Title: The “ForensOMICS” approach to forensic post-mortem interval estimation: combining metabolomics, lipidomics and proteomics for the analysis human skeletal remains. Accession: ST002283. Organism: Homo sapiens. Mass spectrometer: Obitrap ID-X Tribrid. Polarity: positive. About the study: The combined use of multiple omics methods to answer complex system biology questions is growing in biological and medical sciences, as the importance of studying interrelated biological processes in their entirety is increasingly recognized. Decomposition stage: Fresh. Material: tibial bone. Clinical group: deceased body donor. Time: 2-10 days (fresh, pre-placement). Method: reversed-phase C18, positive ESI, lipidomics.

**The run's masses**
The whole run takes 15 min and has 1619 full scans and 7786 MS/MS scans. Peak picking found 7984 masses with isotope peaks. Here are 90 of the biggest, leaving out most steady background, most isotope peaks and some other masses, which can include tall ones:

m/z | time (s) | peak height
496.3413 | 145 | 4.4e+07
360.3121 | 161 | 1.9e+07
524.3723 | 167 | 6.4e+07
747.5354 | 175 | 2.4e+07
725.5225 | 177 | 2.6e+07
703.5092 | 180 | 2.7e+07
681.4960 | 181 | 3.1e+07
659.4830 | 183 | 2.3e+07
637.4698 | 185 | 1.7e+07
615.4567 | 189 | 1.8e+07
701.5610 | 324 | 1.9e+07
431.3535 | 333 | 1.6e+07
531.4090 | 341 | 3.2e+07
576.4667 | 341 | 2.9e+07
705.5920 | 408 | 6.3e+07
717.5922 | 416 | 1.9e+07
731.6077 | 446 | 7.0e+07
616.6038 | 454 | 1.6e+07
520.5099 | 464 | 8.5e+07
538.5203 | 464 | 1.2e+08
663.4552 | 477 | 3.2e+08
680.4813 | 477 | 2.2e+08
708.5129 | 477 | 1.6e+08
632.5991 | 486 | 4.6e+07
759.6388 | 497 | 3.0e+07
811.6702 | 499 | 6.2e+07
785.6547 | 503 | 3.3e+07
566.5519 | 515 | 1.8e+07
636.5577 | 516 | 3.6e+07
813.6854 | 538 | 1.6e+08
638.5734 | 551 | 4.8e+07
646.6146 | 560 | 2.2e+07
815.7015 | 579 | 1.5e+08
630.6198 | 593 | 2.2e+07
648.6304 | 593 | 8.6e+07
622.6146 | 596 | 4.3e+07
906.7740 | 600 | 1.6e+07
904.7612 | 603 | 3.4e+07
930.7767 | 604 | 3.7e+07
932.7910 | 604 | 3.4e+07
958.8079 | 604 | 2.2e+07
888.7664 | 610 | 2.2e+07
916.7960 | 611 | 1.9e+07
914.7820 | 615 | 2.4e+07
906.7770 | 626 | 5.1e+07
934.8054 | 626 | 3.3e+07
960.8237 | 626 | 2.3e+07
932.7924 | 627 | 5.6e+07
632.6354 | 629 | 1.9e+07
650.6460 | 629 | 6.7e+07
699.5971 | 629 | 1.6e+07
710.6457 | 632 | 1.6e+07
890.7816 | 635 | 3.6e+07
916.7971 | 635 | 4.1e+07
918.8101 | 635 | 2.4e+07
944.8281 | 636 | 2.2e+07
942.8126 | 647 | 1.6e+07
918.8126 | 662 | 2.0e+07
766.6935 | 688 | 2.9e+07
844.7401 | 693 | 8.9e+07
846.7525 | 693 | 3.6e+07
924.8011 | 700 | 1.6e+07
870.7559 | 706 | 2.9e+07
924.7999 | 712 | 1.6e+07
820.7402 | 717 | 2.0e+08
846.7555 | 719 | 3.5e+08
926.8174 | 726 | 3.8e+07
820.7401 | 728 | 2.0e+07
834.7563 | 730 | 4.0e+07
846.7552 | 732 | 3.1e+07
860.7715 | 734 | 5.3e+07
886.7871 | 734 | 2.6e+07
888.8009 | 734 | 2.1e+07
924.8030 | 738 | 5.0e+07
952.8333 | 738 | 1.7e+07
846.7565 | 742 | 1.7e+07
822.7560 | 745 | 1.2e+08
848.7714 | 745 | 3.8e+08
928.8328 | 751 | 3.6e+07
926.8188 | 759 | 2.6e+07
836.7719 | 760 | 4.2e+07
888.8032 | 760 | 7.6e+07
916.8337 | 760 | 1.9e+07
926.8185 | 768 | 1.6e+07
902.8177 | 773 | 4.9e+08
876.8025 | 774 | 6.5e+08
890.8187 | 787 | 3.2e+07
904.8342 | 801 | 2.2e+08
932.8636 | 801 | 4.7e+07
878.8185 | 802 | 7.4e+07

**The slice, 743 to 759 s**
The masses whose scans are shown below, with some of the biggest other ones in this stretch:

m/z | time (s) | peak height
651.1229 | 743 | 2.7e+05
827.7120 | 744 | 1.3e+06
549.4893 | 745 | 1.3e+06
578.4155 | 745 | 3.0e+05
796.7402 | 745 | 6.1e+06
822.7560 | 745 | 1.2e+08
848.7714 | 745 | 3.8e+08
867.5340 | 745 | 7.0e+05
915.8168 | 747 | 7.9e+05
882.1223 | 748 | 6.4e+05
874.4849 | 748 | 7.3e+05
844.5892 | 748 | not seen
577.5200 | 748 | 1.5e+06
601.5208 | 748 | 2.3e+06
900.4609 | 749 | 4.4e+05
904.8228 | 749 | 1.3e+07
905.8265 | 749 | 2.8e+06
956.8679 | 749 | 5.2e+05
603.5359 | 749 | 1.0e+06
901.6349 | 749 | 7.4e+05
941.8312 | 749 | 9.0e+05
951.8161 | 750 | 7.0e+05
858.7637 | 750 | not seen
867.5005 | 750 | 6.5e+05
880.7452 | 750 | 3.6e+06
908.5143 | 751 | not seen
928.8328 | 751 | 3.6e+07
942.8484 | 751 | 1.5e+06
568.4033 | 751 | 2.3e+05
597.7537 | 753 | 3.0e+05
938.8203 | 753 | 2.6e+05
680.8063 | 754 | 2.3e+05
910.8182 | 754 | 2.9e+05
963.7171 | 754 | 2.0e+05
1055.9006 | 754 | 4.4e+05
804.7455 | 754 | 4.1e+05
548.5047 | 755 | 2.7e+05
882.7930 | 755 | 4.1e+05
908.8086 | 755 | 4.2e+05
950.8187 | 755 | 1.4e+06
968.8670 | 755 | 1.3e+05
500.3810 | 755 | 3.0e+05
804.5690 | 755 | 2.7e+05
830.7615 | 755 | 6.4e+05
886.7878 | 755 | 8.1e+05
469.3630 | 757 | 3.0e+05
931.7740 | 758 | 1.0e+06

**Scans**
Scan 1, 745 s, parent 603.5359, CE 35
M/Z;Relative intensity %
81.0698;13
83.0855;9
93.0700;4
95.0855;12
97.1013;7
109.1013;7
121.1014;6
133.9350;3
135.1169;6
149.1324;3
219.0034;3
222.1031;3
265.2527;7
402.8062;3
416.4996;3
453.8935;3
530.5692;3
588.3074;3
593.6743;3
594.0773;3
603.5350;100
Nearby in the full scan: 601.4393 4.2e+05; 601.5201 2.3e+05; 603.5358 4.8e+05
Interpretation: Likely formula C39H72O5 ([M+H-H2O]+, ion C39H71O4+). Class: Glycerolipids.
Peak formulas, by exact mass: 81.0698 C6H9+; 83.0855 C6H11+; 93.0700 C7H9+; 95.0855 C7H11+; 97.1013 C7H13+; 109.1013 C8H13+; 121.1014 C9H13+; 135.1169 C10H15+; 149.1324 C11H17+; 265.2527 C18H33O+; 603.5350 C39H71O4+ precursor

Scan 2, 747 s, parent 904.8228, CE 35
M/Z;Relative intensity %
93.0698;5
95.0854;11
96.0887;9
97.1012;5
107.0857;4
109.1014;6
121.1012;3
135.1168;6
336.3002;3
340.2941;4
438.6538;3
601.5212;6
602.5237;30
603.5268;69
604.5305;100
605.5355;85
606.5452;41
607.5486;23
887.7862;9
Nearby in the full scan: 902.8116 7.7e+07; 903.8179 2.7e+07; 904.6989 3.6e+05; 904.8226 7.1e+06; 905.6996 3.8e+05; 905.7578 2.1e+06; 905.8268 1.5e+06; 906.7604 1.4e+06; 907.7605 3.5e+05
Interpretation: Ion formula probably C57H108NO6+. What was isolated is the M+2 isotope of that ion.

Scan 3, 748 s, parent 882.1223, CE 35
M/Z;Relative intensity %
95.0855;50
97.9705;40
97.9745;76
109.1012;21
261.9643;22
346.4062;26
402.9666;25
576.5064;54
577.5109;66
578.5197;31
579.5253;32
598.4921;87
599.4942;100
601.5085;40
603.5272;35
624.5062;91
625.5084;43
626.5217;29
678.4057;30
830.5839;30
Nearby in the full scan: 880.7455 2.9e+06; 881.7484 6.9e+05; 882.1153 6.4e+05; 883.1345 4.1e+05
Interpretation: Small ions: 109.1012 C8H13+, 95.0855 C7H11+. No formula scored well. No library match. The spectrum may be mixed.

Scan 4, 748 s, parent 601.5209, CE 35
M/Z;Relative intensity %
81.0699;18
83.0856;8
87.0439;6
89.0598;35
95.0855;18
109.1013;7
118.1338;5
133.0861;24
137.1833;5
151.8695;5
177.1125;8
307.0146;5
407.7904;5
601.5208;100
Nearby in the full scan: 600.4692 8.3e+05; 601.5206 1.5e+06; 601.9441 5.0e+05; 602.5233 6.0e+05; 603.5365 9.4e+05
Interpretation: Ion formula probably C39H69O4+.
Peak formulas, by exact mass: 81.0699 C6H9+; 83.0856 C6H11+; 87.0439 C4H7O2+; 95.0855 C7H11+; 109.1013 C8H13+; 601.5208 C39H69O4+ precursor

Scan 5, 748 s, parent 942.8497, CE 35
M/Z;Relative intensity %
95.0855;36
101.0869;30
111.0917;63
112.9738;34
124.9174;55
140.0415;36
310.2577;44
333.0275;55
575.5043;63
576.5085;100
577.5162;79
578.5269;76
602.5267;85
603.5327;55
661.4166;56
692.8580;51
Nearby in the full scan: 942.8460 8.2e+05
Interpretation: The ion is C60H112NO6+.

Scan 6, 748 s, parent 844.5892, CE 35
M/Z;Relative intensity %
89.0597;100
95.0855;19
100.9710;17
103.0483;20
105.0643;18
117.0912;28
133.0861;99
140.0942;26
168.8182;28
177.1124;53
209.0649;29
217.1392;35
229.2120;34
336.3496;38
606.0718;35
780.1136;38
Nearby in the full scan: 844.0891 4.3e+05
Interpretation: Small ions: 117.0912 C6H13O2+, 95.0855 C7H11+, 89.0597 C4H9O2+. Often a marker: 89.0597 (polyethylene glycol unit); isomers are possible. No formula scored well. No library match.

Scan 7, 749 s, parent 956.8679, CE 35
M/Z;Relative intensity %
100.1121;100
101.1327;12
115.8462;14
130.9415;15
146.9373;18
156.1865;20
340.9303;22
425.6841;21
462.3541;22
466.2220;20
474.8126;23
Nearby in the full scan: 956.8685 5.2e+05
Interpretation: Small ions: 101.1327 C7H17+, 100.1121 C6H14N+. No formula scored well. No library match.

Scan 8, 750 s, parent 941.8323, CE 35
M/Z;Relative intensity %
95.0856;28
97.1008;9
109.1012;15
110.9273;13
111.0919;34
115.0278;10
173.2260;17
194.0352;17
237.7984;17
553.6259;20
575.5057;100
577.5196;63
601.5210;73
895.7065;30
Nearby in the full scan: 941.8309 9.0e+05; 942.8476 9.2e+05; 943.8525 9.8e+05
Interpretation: The ion is C59H109N2O6+. Another ion of the same compound would help confirm this.
Peak formulas, by exact mass: 95.0856 C7H11+; 97.1008 C7H13+; 109.1012 C8H13+; 111.0919 C6H11N2+; 575.5057 C37H67O4+; 577.5196 C37H69O4+; 601.5210 C39H69O4+

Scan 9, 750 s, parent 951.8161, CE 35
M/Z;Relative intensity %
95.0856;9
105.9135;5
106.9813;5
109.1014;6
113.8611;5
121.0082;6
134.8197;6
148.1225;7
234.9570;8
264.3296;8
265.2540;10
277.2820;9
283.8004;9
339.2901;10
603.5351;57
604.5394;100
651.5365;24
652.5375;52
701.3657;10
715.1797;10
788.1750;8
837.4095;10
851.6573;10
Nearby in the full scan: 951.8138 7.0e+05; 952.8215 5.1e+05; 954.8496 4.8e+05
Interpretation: Small ions: 109.1014 C8H13+, 95.0856 C7H11+. No formula scored well. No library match.

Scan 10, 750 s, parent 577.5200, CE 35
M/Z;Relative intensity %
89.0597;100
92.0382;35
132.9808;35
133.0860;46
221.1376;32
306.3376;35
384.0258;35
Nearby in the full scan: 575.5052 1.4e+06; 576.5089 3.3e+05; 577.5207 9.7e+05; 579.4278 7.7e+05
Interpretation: Elutes with scan 8, which has this ion among its fragments, so it may be a piece formed before the scan. Going by this scan only: Ion formula probably C37H69O4+. Some main peaks are unassigned, so the spectrum may be mixed.

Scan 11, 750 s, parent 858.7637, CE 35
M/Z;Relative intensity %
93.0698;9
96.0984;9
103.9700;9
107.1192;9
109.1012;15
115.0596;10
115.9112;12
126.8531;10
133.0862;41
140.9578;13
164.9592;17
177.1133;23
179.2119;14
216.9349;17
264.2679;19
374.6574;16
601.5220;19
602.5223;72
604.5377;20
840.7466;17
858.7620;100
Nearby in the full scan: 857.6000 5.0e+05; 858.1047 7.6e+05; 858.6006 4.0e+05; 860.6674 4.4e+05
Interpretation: Ion formula probably C55H101O6+. What was isolated is the M+1 isotope of that ion.

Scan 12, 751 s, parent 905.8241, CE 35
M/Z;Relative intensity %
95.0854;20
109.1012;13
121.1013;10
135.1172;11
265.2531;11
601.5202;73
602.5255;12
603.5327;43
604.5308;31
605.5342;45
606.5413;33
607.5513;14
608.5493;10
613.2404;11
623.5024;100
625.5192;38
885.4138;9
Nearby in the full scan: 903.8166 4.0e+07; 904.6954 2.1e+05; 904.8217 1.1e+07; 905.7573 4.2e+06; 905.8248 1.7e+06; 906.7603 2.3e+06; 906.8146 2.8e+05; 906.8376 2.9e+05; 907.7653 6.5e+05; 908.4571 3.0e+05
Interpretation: Small ions: 135.1172 C10H15+, 121.1013 C9H13+, 109.1012 C8H13+, 95.0854 C7H11+. No formula scored well. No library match. The spectrum may be mixed.

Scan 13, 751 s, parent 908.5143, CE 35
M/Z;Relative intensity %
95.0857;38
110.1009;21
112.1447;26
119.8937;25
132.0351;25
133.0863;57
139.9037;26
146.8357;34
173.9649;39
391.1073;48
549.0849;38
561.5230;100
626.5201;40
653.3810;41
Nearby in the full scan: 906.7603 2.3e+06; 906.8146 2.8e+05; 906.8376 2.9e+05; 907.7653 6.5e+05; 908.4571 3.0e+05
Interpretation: Small ions: 95.0857 C7H11+. No formula scored well. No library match.

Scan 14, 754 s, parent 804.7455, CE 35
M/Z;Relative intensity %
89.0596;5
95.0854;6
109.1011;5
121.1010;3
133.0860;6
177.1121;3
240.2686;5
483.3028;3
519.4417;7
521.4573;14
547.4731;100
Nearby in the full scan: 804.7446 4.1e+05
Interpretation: Likely formula C51H94O5 ([M+NH4]+, ion C51H98NO5+). Class: Glycerolipids.
Peak formulas, by exact mass: 95.0854 C7H11+; 109.1011 C8H13+; 240.2686 C16H34N+; 519.4417 C33H59O4+; 521.4573 C33H61O4+; 547.4731 C35H63O4+

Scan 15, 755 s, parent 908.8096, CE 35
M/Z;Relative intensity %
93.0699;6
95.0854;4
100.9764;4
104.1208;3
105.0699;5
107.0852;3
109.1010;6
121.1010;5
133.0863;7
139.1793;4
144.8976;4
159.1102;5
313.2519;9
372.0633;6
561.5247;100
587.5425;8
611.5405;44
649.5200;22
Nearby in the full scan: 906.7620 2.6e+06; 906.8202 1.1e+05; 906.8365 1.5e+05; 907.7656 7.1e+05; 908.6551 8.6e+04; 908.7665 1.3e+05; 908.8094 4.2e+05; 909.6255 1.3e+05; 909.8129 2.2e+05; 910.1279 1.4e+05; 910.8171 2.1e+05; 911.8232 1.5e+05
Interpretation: Likely formula C59H102O5 ([M+NH4]+, ion C59H106NO5+). Class: Glycerolipids.
Peak formulas, by exact mass: 93.0699 C7H9+; 95.0854 C7H11+; 105.0699 C8H9+; 109.1010 C8H13+; 121.1010 C9H13+; 313.2519 C22H33O+; 561.5247 C37H69O3+; 611.5405 C41H71O3+

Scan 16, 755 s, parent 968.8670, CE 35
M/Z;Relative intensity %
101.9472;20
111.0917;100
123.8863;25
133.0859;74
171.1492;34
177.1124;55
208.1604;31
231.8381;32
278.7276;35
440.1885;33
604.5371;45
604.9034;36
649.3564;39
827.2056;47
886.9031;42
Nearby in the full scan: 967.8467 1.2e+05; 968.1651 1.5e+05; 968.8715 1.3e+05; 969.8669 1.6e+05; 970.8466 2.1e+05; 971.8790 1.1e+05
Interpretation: The ion is C62H114NO6+. This scan alone may not settle the call. Some main peaks are unassigned, so the spectrum may be mixed.

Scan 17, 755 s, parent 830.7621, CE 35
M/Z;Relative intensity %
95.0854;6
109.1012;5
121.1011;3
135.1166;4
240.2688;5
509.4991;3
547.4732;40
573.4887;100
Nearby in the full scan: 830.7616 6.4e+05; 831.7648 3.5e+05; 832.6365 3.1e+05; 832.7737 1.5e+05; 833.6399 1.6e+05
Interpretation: Ion formula probably C53H100NO5+.
Peak formulas, by exact mass: 95.0854 C7H11+; 109.1012 C8H13+; 240.2688 C16H34N+; 547.4732 C35H63O4+; 573.4887 C37H65O4+

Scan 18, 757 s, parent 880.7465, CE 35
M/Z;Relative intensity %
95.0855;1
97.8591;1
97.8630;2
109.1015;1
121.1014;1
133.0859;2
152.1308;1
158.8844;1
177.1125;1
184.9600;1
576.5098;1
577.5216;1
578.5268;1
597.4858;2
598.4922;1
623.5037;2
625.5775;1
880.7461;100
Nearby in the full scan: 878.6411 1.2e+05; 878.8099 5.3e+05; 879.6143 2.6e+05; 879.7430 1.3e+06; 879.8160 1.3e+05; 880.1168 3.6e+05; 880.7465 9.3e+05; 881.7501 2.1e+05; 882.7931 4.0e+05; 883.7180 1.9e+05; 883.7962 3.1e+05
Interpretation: Ion formula probably C55H100NaO6+.

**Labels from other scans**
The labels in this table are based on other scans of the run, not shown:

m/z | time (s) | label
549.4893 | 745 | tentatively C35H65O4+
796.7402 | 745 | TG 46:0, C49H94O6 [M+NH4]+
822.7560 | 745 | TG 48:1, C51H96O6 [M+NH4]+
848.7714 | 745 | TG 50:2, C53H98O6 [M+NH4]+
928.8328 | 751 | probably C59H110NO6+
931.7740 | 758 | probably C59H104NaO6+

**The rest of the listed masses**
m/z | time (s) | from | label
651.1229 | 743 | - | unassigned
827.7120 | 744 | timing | probably [M+Na]+ of the molecule that gives 822.7560 (TG 48:1)
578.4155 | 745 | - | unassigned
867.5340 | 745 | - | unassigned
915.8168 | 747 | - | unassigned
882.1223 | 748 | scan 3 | unassigned
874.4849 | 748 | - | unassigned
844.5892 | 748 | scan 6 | unassigned
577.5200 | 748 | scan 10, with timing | C37H69O4+, probably an in-source fragment of the molecule that gives 941.8312 (C59H109N2O6+)
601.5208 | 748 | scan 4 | tentatively C39H69O4+
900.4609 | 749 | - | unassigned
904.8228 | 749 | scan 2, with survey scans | probably an isotope peak of 900.8024
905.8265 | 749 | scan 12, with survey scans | probably an isotope peak of 900.8024
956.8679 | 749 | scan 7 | unassigned
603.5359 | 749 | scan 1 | probably C39H72O5 [M+H-H2O]+
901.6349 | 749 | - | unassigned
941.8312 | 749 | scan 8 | probably C59H109N2O6+
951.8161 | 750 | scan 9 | unassigned
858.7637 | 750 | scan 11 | perhaps an isotope peak of C55H101O6+ (not in the survey scan, so doubtful)
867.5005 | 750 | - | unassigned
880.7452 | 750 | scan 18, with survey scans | probably an isotope peak of 879.7421
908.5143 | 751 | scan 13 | unassigned
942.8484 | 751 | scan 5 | probably C60H112NO6+
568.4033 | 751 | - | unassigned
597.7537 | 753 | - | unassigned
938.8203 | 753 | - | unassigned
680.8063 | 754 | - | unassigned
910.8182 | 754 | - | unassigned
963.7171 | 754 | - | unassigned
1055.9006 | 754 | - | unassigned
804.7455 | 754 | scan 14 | probably C51H94O5 [M+NH4]+
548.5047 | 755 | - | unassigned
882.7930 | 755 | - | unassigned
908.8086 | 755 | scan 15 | probably C59H102O5 [M+NH4]+
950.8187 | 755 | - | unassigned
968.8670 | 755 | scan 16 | probably C62H114NO6+ (the spectrum may be mixed)
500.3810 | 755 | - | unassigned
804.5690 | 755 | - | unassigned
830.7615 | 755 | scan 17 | tentatively C53H100NO5+
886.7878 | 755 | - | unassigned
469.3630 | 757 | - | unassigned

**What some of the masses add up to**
- At 745 s, 2 masses probably come from one molecule, TG 48:1 (C51H96O6): 822.7560 [M+NH4]+ and 827.7120 [M+Na]+.